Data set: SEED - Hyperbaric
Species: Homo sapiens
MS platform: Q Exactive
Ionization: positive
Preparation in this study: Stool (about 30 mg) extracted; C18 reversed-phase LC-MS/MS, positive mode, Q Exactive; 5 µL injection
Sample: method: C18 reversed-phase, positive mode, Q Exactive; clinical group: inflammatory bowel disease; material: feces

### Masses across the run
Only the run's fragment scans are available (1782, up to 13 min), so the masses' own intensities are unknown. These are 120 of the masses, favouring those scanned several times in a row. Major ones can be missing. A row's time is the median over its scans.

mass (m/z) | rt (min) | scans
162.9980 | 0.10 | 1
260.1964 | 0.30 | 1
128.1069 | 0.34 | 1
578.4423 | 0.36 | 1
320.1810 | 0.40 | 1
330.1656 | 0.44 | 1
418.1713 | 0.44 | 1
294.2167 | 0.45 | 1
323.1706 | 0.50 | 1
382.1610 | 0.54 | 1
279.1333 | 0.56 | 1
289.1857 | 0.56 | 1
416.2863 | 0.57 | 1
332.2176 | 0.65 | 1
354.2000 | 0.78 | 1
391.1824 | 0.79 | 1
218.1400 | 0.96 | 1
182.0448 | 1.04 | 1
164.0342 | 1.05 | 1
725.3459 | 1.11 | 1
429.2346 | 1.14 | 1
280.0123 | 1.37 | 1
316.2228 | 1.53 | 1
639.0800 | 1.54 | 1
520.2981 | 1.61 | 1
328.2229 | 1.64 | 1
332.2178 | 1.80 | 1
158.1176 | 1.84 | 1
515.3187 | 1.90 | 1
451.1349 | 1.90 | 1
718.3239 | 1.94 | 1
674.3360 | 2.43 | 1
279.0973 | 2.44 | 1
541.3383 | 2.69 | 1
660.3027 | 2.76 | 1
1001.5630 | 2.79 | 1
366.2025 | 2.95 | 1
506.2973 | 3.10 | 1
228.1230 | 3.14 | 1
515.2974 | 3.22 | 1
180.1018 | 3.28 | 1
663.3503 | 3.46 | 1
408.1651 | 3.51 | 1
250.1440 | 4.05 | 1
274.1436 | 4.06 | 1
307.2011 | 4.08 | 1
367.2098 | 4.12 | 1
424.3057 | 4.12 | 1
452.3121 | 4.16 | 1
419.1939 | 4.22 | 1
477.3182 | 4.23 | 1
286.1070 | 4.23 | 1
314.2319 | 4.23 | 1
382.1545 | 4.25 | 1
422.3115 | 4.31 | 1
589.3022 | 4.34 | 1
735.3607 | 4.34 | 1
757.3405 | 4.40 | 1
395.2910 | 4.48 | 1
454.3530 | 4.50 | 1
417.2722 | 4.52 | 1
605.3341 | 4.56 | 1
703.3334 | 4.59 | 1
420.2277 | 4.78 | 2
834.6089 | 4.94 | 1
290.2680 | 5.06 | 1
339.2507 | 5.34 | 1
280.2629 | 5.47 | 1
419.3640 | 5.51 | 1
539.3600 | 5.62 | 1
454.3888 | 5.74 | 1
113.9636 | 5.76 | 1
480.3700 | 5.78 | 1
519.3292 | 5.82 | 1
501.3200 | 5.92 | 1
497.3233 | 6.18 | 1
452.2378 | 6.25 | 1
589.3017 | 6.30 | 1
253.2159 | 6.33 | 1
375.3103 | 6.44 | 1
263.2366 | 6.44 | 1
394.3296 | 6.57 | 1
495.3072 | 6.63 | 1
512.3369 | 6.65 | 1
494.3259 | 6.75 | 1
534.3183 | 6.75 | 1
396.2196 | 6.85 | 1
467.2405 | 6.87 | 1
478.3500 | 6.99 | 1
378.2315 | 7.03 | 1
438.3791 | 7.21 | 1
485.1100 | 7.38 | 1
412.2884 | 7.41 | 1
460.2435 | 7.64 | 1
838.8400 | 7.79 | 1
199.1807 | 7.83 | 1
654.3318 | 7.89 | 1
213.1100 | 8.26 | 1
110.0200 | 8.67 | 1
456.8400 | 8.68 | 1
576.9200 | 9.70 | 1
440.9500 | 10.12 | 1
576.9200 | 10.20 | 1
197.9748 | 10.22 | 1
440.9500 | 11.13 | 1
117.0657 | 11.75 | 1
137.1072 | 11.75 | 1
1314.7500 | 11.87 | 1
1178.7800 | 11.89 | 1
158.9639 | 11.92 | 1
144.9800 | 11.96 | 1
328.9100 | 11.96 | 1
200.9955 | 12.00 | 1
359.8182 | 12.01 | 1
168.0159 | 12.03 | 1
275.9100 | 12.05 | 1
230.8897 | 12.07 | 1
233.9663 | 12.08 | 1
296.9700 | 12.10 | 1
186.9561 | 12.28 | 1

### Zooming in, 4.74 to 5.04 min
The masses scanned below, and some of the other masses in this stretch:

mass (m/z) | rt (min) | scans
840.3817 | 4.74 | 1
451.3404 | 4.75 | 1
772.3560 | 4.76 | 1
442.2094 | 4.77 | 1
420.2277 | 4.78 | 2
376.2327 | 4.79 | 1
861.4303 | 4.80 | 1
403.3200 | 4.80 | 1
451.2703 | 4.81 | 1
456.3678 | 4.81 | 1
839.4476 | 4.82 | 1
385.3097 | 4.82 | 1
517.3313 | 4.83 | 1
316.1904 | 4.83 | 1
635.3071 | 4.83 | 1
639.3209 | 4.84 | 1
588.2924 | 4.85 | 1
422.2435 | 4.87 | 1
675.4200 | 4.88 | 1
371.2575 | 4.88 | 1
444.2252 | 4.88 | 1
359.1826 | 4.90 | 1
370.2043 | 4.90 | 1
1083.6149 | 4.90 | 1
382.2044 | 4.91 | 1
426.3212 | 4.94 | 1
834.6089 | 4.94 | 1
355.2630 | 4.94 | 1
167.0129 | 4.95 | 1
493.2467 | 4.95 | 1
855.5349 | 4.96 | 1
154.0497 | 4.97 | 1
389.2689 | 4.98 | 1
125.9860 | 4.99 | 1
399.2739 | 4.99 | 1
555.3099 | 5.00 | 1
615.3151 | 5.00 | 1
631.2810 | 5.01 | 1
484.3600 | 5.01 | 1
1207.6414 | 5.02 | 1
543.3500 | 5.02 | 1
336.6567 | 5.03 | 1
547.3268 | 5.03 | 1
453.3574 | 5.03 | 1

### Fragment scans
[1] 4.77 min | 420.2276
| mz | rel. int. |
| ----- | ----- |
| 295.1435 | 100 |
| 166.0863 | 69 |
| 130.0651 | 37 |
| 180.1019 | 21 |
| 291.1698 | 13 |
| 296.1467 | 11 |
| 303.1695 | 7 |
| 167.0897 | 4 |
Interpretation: Tentative composition C25H30N3O3+. Confidence 0.61.
Peaks: 130.0651 C9H8N+ | 166.0863 C9H12NO2+ | 180.1019 C10H14NO2+ | 291.1698 C16H23N2O3+ (C9H7N lost) | 295.1435 C18H19N2O2+ (C7H11NO lost) | 303.1695 C17H23N2O3+ (C8H7N lost)

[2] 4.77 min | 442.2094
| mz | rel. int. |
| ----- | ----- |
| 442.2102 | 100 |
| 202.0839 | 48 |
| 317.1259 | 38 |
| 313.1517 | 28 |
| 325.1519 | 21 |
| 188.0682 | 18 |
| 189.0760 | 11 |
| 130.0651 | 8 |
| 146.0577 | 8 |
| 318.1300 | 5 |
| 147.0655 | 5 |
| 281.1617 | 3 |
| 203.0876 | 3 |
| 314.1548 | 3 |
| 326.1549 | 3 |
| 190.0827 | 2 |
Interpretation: Ion C25H29N3NaO3+, likely [M+Na]+ of C25H29N3O3; structure open. Confidence 0.78.
Peaks: 130.0651 C9H8N+ | 146.0577 C7H9NNaO+ | 188.0682 C9H11NNaO2+ | 189.0760 C9H12NNaO2+• | 202.0839 C10H13NNaO2+ | 281.1617 C16H22N2NaO+ (C9H7NO2 lost) | 313.1517 C16H22N2NaO3+ (C9H7N lost) | 317.1259 C18H18N2NaO2+ (C7H11NO lost) | 325.1519 C17H22N2NaO3+ (C8H7N lost) | 442.2102 C25H29N3NaO3+ (precursor)

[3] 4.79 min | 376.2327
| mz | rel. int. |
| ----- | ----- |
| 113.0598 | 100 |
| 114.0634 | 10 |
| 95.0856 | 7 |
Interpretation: Tentative composition C18H34NO7+. Confidence 0.78.
Peaks: 95.0856 C7H11+ | 113.0598 C6H9O2+

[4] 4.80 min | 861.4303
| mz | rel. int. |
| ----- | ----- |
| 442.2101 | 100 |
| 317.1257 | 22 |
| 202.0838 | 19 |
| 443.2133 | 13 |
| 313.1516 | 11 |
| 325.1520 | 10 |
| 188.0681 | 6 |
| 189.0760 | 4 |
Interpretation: Comes out with scan 2, and together they fit one molecule, C25H29N3O3, as [M+Na]+ there and [2M+Na]+ here. The ion is then C50H58N6NaO6+.
Peaks: 188.0681 C9H11NNaO2+ | 189.0760 C8H13O5+ | 202.0838 C10H13NNaO2+

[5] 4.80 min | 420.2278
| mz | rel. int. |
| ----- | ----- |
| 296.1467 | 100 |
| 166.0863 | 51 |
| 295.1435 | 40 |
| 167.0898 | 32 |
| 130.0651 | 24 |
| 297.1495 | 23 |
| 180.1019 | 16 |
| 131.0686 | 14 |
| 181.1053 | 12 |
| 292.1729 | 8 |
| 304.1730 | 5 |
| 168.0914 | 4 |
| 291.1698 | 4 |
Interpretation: Appears at about the same time as scan 2, and together they fit one molecule, C25H29N3O3, as [M+Na]+ there and [M+H]+ here. That would make the ion C25H30N3O3+.

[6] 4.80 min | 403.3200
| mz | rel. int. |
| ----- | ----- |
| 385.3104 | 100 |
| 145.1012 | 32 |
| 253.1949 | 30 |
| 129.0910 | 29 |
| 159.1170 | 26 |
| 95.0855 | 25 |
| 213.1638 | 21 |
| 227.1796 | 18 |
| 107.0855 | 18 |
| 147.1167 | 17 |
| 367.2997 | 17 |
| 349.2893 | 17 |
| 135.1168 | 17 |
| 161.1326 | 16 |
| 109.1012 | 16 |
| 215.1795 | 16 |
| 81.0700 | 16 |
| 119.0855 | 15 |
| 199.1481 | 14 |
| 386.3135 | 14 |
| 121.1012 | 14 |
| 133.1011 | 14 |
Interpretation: Composition C26H43O3+; not identified further. Confidence 1.00. Class: Steroids and steroid derivatives.
Peaks: 81.0700 C6H9+ | 95.0855 C7H11+ | 107.0855 C8H11+ | 109.1012 C8H13+ | 119.0855 C9H11+ | 121.1012 C9H13+ | 129.0910 C7H13O2+ | 133.1011 C10H13+ | 135.1168 C10H15+ | 145.1012 C11H13+ | 147.1167 C11H15+ | 159.1170 C12H15+ | 161.1326 C12H17+ | 199.1481 C15H19+ | 213.1638 C16H21+ (C10H22O3 lost) | 215.1795 C16H23+ (C10H20O3 lost) | 227.1796 C17H23+ (C9H20O3 lost) | 349.2893 C26H37+ (3 H2O lost) | 367.2997 C26H39O+ (2 H2O lost) | 385.3104 C26H41O2+ (H2O lost)

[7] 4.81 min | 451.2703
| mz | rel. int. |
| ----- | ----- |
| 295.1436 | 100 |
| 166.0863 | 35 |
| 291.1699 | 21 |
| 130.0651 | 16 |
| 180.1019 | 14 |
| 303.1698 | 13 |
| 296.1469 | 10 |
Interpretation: Tentative composition C26H35N4O3+. Confidence 0.74.
Peaks: 130.0651 C9H8N+ | 166.0863 C9H12NO2+ | 180.1019 C10H14NO2+ | 291.1699 C16H23N2O3+ (C10H12N2 lost) | 295.1436 C18H19N2O2+ (C8H16N2O lost) | 303.1698 C17H23N2O3+ (C9H12N2 lost)

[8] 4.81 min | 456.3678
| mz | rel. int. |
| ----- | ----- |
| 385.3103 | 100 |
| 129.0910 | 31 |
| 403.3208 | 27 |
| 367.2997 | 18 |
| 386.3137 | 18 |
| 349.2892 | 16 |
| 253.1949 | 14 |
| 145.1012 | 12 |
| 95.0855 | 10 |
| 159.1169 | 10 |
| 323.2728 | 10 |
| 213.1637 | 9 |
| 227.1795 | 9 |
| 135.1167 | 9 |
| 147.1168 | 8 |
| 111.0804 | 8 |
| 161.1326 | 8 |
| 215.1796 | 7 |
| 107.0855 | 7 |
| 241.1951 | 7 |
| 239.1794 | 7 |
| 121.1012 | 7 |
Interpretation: [M+NH4]+ of C26H46O5; a weak lead is CC(O)C(O)CCC(C)C1CCC2C3C(O)CC4CC(O)CCC4(C)C3CC(O)C12C or something close to it. Confidence 0.52.
Peaks: 95.0855 C7H11+ | 107.0855 C8H11+ | 111.0804 C7H11O+ | 121.1012 C9H13+ | 129.0910 C7H13O2+ | 135.1167 C10H15+ | 145.1012 C11H13+ | 147.1168 C11H15+ | 159.1169 C12H15+ | 161.1326 C12H17+ | 213.1637 C16H21+ | 215.1796 C16H23+ | 227.1795 C17H23+ | 239.1794 C18H23+ | 241.1951 C18H25+ | 323.2728 C24H35+ | 367.2997 C26H39O+ | 385.3103 C26H41O2+ | 403.3208 C26H43O3+ (2 H2O + NH3 lost)
Chance of each structure for C26H46O5 [M+NH4]+: 22% CC(O)C(O)CCC(C)C1CCC2C3C(O)CC4CC(O)CCC4(C)C3CC(O)C12C | 13% CC(CCC(O)CCO)C1CCC2C3C(O)CC4CC(O)CCC4(C)C3CC(O)C12C | 65% something else

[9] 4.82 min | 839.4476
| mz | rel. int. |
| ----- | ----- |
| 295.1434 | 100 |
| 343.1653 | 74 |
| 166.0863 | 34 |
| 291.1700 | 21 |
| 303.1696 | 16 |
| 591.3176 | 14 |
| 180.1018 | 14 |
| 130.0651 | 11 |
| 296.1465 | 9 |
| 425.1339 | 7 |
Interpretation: Tentative composition C50H59N6O6+. Another ion of the same compound would help confirm this. Confidence 0.78.
Peaks: 130.0651 C9H8N+ | 166.0863 C9H12NO2+ | 180.1018 C10H14NO2+ | 291.1700 C16H23N2O3+ | 295.1434 C18H19N2O2+ | 303.1696 C17H23N2O3+ | 591.3176 C33H43N4O6+

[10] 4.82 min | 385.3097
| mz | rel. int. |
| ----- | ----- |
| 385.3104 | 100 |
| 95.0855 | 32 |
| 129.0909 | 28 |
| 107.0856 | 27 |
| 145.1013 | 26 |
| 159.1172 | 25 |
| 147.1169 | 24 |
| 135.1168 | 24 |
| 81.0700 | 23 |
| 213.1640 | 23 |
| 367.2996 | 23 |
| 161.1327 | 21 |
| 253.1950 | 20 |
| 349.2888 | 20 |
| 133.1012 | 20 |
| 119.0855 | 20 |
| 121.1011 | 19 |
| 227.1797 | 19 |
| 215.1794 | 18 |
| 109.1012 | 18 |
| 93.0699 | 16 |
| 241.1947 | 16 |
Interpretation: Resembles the [M+H-H2O]+ spectrum of 24-oxocholesterol (LMST01010133) (CC(C)C(=O)CCC(C)C1CCC2C3CC=C4CC(O)CCC4(C)C3CCC12C, m/z 383.3308); the precursor differs by +O -CH2. That gives C26H41O2+. The link is tentative.
Peaks: 81.0700 C6H9+ | 93.0699 C7H9+ | 95.0855 C7H11+ | 107.0856 C8H11+ | 109.1012 C8H13+ | 119.0855 C9H11+ | 121.1011 C9H13+ | 129.0909 C7H13O2+ | 133.1012 C10H13+ | 135.1168 C10H15+ | 145.1013 C11H13+ | 147.1169 C11H15+ | 159.1172 C12H15+ | 161.1327 C12H17+ | 213.1640 C16H21+ (C10H20O2 lost) | 215.1794 C16H23+ (C10H18O2 lost) | 253.1950 C19H25+ (C7H16O2 lost) | 367.2996 C26H39O+ (H2O lost) | 385.3104 C26H41O2+ (precursor)

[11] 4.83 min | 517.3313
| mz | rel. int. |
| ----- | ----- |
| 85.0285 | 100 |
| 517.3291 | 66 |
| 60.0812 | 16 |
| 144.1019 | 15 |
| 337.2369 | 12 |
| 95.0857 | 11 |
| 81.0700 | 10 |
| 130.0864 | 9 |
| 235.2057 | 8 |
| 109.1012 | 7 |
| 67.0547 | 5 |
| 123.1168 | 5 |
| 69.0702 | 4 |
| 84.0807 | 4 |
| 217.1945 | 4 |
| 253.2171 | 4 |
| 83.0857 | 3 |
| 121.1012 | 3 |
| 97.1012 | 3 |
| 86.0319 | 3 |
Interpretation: Low-mass fragments fit 130.0864 C6H12NO2+, 109.1012 C8H13+, 95.0857 C7H11+, 85.0285 C4H5O2+, 81.0700 C6H9+, 60.0812 C3H10N+. Ranked ion formulas (unconfirmed): C26H49N2O6S+ 0.31. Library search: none.

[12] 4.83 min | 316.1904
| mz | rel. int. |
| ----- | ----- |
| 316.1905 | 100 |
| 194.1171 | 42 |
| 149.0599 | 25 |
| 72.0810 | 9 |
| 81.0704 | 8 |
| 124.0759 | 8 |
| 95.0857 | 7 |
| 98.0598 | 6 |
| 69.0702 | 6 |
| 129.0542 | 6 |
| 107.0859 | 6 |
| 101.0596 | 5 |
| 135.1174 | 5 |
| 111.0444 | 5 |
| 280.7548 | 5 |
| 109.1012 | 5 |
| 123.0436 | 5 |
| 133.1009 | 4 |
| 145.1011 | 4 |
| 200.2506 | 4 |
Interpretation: Tentative composition C19H26NO3+. Confidence 0.87.
Peaks: 69.0702 C5H9+ | 72.0810 C4H10N+ | 81.0704 C6H9+ | 95.0857 C7H11+ | 98.0598 C5H8NO+ | 101.0596 C5H9O2+ | 107.0859 C8H11+ | 109.1012 C8H13+ | 111.0444 C6H7O2+ | 123.0436 C7H7O2+ (C12H19NO lost) | 124.0759 C7H10NO+ (C12H16O2 lost) | 129.0542 C6H9O3+ (C13H17N lost) | 133.1009 C10H13+ (C9H13NO3 lost) | 135.1174 C10H15+ (C9H11NO3 lost) | 145.1011 C11H13+ (C8H13NO3 lost) | 149.0599 C9H9O2+ (C10H17NO lost) | 194.1171 C11H16NO2+ (C8H10O lost) | 316.1905 C19H26NO3+ (precursor)

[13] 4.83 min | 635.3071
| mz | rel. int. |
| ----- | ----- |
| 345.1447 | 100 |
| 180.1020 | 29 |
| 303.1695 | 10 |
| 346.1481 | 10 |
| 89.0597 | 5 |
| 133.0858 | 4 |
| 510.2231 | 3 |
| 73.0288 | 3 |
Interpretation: Ion C34H43N4O8+, likely [M+H]+ of C34H42N4O8; structure open. Confidence 0.86. Class: Tetrapyrroles and derivatives.
Peaks: 180.1020 C10H14NO2+ | 303.1695 C17H23N2O3+ | 345.1447 C18H21N2O5+

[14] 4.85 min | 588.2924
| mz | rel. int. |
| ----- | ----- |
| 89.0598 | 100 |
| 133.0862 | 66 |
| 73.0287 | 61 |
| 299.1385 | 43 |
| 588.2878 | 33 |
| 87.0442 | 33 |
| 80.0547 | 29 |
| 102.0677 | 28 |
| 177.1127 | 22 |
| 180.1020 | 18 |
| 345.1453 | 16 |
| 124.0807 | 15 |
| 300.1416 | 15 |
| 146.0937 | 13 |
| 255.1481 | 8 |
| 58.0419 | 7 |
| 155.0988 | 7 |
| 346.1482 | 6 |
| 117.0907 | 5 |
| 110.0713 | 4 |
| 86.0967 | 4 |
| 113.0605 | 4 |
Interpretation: Low-mass fragments fit 133.0862 C6H13O3+, 89.0598 C4H9O2+, 87.0442 C4H7O2+, 73.0287 C3H5O2+. No formula scored well. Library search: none.

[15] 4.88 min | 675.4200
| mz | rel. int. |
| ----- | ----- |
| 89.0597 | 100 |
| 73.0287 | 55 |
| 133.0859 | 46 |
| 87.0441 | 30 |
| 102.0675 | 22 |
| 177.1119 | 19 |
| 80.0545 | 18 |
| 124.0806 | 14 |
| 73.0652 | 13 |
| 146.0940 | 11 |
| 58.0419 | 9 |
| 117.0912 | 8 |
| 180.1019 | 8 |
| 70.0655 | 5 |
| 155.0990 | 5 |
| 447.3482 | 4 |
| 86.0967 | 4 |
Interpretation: Low-mass fragments fit 133.0859 C6H13O3+, 117.0912 C6H13O2+, 89.0597 C4H9O2+, 87.0441 C4H7O2+, 73.0652 C4H9O+, 73.0287 C3H5O2+. No formula scored well. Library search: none.

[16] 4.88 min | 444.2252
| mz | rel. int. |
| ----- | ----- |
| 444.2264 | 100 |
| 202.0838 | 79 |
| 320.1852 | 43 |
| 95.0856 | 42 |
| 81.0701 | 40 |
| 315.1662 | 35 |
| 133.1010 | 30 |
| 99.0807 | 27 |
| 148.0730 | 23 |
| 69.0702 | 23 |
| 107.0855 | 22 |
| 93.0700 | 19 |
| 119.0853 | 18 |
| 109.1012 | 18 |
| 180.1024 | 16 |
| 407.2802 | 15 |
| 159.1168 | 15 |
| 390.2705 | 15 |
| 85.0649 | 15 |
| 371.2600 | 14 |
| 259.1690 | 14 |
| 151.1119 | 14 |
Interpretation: Tentative composition C25H31N3NaO3+. A better scan would help confirm this. Confidence 0.87.
Peaks: 69.0702 C5H9+ | 81.0701 C6H9+ | 85.0649 C5H9O+ | 93.0700 C7H9+ | 95.0856 C7H11+ | 99.0807 C6H11O+ | 107.0855 C8H11+ | 109.1012 C8H13+ | 119.0853 C9H11+ | 133.1010 C10H13+ | 148.0730 C7H11NNaO+ | 151.1119 C10H15O+ | 159.1168 C12H15+ | 180.1024 C10H14NO2+ | 202.0838 C10H13NNaO2+ | 259.1690 C17H23O2+ (C8H8N3NaO lost) | 320.1852 C19H25N2NaO+• | 444.2264 C25H31N3NaO3+ (precursor)

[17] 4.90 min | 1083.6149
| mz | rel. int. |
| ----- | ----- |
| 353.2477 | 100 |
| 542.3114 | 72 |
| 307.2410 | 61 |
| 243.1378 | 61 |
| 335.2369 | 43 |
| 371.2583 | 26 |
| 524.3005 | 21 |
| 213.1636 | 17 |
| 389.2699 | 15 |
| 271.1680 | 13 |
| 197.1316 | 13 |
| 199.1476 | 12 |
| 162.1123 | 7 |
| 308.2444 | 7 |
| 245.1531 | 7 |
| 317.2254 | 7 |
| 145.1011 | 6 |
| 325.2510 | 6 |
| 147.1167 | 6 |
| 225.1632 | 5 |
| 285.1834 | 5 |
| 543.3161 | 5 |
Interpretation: Ion C62H87N2O14+, likely [2M+H]+ of C31H43NO7; structure open. Another ion of the same compound would help confirm this. Confidence 0.77.
Peaks: 145.1011 C11H13+ | 147.1167 C11H15+ | 162.1123 C7H16NO3+ | 197.1316 C15H17+ | 199.1476 C15H19+ | 213.1636 C16H21+ | 225.1632 C17H21+ | 243.1378 C16H19O2+ | 245.1531 C16H21O2+ | 271.1680 C18H23O2+ | 307.2410 C23H31+ | 317.2254 C24H29+ | 325.2510 C23H33O+ | 335.2369 C24H31O+ | 353.2477 C24H33O2+ | 371.2583 C24H35O3+ | 389.2699 C24H37O4+

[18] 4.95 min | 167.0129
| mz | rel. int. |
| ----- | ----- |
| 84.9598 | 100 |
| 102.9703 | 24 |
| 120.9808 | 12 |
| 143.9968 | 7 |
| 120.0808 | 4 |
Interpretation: Reads as inorganic or metal-containing ion. Confidence 0.80.

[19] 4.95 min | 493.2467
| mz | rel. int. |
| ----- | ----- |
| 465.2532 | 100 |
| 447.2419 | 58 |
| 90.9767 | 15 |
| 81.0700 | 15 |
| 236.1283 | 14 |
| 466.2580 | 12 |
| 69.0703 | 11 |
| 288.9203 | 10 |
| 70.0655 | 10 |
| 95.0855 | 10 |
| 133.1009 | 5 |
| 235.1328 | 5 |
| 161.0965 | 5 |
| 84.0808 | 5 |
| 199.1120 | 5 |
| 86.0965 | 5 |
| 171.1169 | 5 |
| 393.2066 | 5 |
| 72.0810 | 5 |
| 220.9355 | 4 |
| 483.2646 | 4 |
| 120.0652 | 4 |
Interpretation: Neutral losses: CO to 465.2532, CH2O2 to 447.2419. Low-mass fragments fit 133.1009 C10H13+, 95.0855 C7H11+, 81.0700 C6H9+, 70.0655 C4H8N+, 69.0703 C5H9+. Ranked ion formulas (unconfirmed): C32H33N2O3+ 0.15; C24H37N4O5S+ 0.15. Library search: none.

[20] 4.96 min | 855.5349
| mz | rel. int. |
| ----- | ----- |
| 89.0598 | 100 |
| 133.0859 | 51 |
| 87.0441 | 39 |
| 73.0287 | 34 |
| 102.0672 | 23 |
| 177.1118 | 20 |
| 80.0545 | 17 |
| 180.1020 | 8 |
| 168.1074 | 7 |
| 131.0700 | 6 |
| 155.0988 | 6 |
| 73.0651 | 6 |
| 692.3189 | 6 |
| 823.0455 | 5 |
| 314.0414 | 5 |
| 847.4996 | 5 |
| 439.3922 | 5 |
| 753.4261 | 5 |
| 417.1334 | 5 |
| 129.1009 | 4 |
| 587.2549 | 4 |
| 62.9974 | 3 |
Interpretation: Tentative composition C48H80KO10+. Another ion of the same compound would help confirm this. Confidence 0.58.
Peaks: 73.0287 C3H5O2+ | 73.0651 C4H9O+ | 87.0441 C4H7O2+ | 131.0700 C6H11O3+ | 439.3922 C31H51O+

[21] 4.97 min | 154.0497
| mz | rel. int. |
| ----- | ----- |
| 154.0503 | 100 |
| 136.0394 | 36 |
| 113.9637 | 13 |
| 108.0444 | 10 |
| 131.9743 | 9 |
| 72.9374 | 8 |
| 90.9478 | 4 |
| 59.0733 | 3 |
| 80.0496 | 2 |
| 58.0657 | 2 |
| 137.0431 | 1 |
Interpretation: [M+H]+ of C7H7NO3; a weak lead is 5-Aminosalicylic acid, Nc1ccc(O)c(C(=O)O)c1 or something close to it. Confidence 0.64. Class: Benzene and substituted derivatives.
Peaks: 80.0496 C5H6N+ (C2H2O3 lost) | 108.0444 C6H6NO+ (CH2O2 lost) | 136.0394 C7H6NO2+ (H2O lost) | 154.0503 C7H8NO3+ (precursor)
Chance of each structure for C7H7NO3 [M+H]+: 31% 5-Aminosalicylic acid, Nc1ccc(O)c(C(=O)O)c1 | 5% 2-Amino-5-hydroxybenzoic acid, Nc1ccc(O)cc1C(=O)O | 64% something else

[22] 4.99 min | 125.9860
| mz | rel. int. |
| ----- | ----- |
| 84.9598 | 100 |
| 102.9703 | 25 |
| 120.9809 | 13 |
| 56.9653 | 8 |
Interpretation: Probably not a sample metabolite as such: calcium adduct ion, CaC3H4NO2+. Confidence 0.65.

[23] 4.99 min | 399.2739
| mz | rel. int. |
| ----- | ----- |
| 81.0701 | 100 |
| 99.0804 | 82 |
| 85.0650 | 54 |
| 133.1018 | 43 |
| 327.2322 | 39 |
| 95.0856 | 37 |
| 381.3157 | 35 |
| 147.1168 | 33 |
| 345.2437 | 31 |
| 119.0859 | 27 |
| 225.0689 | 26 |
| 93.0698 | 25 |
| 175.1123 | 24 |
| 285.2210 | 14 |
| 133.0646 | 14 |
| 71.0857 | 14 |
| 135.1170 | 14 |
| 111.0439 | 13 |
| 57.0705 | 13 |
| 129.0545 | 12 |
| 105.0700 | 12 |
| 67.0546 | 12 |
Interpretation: Neutral losses: 3 H2O to 345.2437. Low-mass fragments fit 147.1168 C11H15+, 135.1170 C10H15+, 133.1018 C10H13+, 119.0859 C9H11+, 105.0700 C8H9+, 95.0856 C7H11+, 93.0698 C7H9+, 85.0650 C5H9O+, 81.0701 C6H9+, 71.0857 C5H11+, 67.0546 C5H7+, 57.0705 C4H9+. No formula scored well. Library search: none.

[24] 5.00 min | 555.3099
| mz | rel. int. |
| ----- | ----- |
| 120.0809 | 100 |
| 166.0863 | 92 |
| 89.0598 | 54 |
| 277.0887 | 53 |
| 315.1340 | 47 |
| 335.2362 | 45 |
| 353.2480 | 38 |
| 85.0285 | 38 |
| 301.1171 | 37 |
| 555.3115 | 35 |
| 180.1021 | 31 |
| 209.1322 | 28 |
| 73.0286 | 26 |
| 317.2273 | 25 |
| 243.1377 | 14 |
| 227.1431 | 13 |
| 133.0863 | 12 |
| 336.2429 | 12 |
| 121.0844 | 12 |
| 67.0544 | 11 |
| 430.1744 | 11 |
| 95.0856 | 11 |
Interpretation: Low-mass fragments fit 133.0863 C6H13O3+, 120.0809 C8H10N+, 95.0856 C7H11+, 89.0598 C4H9O2+, 85.0285 C4H5O2+, 73.0286 C3H5O2+, 67.0544 C5H7+. Ranked ion formulas (unconfirmed): C28H47N2O7S+ 0.22. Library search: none.

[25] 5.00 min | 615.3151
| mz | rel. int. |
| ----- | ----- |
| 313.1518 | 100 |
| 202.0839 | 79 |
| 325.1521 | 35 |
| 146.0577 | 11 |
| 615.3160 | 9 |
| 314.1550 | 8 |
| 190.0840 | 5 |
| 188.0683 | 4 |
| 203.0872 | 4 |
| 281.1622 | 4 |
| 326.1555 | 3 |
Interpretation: [M+Na]+ of C33H44N4O6, probably Urobilinogen, CCC1=C(C)C(Cc2[nH]c(Cc3[nH]c(CC4NC(=O)C(C)=C4CC)c(C)c3CCC(=O)O)c(CCC(=O)O)c2C)NC1=O. Confidence 0.74. Class: Tetrapyrroles and derivatives.
Peaks: 146.0577 C7H9NNaO+ | 188.0683 C9H11NNaO2+ | 190.0840 C9H13NNaO2+ | 202.0839 C10H13NNaO2+ | 615.3160 C33H44N4NaO6+ (precursor)
Chance of each structure for C33H44N4O6 [M+Na]+: 74% Urobilinogen, CCC1=C(C)C(Cc2[nH]c(Cc3[nH]c(CC4NC(=O)C(C)=C4CC)c(C)c3CCC(=O)O)c(CCC(=O)O)c2C)NC1=O | 8% CCC1=C(C)C(Cc2[nH]c(Cc3[nH]c(CC4NC(=O)C(CC)=C4C)c(C)c3CCC(=O)O)c(CCC(=O)O)c2C)NC1=O | 18% something else

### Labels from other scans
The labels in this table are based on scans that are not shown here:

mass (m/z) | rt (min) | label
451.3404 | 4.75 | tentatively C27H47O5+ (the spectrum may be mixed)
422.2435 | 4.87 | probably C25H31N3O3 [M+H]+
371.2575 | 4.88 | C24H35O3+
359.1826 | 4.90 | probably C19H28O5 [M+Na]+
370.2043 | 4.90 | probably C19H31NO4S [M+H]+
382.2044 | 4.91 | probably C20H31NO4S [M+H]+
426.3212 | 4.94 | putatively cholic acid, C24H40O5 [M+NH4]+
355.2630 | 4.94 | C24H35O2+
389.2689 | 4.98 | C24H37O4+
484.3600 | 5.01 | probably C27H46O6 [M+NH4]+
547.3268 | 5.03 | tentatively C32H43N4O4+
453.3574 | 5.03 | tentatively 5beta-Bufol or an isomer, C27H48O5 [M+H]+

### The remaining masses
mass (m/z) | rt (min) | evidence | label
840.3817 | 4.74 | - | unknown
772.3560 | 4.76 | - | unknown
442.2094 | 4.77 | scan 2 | probably C25H29N3O3 [M+Na]+
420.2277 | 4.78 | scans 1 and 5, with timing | probably [M+H]+ of the molecule that gives 442.2094 (C25H29N3O3)
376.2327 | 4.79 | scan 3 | tentatively C18H34NO7+
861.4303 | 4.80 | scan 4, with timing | probably [2M+Na]+ of the molecule that gives 442.2094 (C25H29N3O3)
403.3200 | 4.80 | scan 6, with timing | probably [M+H-2H2O]+ of the molecule that gives 456.3678 (C26H46O5)
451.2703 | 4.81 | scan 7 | tentatively C26H35N4O3+
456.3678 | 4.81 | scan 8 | tentatively CC(O)C(O)CCC(C)C1CCC2C3C(O)CC4CC(O)CCC4(C)C3CC(O)C12C or an isomer, C26H46O5 [M+NH4]+
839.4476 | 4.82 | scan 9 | tentatively C50H59N6O6+
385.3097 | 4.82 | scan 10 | C26H41O2+
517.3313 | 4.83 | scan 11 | unknown
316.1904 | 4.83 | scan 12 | tentatively C19H26NO3+
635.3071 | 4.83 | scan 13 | probably C34H42N4O8 [M+H]+
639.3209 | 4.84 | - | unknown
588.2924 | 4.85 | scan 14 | unknown
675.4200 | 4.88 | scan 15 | unknown
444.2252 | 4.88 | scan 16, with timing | probably [M+Na]+ of the molecule that gives 422.2435 (C25H31N3O3)
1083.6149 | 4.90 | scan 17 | probably C31H43NO7 [2M+H]+
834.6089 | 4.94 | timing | probably [2M+NH4]+ of the molecule that gives 426.3212 (putatively cholic acid)
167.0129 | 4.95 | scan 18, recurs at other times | probably an inorganic or metal-containing ion (perhaps background, or a peak's tail)
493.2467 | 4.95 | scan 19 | unknown
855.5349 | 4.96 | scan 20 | tentatively C48H80KO10+
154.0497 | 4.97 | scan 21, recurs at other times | tentatively 5-Aminosalicylic acid or an isomer, C7H7NO3 [M+H]+ (perhaps background, or a peak's tail)
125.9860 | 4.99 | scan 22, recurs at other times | probably a calcium adduct ion (perhaps background, or a peak's tail)
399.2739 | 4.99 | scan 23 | unknown
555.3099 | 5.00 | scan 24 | unknown
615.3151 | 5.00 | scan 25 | likely Urobilinogen, C33H44N4O6 [M+Na]+
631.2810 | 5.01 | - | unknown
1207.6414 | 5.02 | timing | probably [2M+Na]+ of the molecule that gives 615.3151 (likely Urobilinogen)
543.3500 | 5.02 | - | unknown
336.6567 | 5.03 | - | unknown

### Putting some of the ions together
- At 4.77 min, 3 masses probably come from one molecule, C25H29N3O3: 442.2094 [M+Na]+, 420.2277 [M+H]+ and 861.4303 [2M+Na]+.
- At 4.81 min, 2 masses probably come from one molecule, tentatively CC(O)C(O)CCC(C)C1CCC2C3C(O)CC4CC(O)CCC4(C)C3CC(O)C12C or an isomer (C26H46O5): 456.3678 [M+NH4]+ and 403.3200 [M+H-2H2O]+.
- At 4.87 min, 2 masses probably come from one molecule, C25H31N3O3: 422.2435 [M+H]+ and 444.2252 [M+Na]+.
- At 4.94 min, 2 masses probably come from one molecule, putatively cholic acid (C24H40O5): 426.3212 [M+NH4]+ and 834.6089 [2M+NH4]+.
- At 5.00 min, 2 masses probably come from one molecule, likely Urobilinogen (C33H44N4O6): 615.3151 [M+Na]+ and 1207.6414 [2M+Na]+.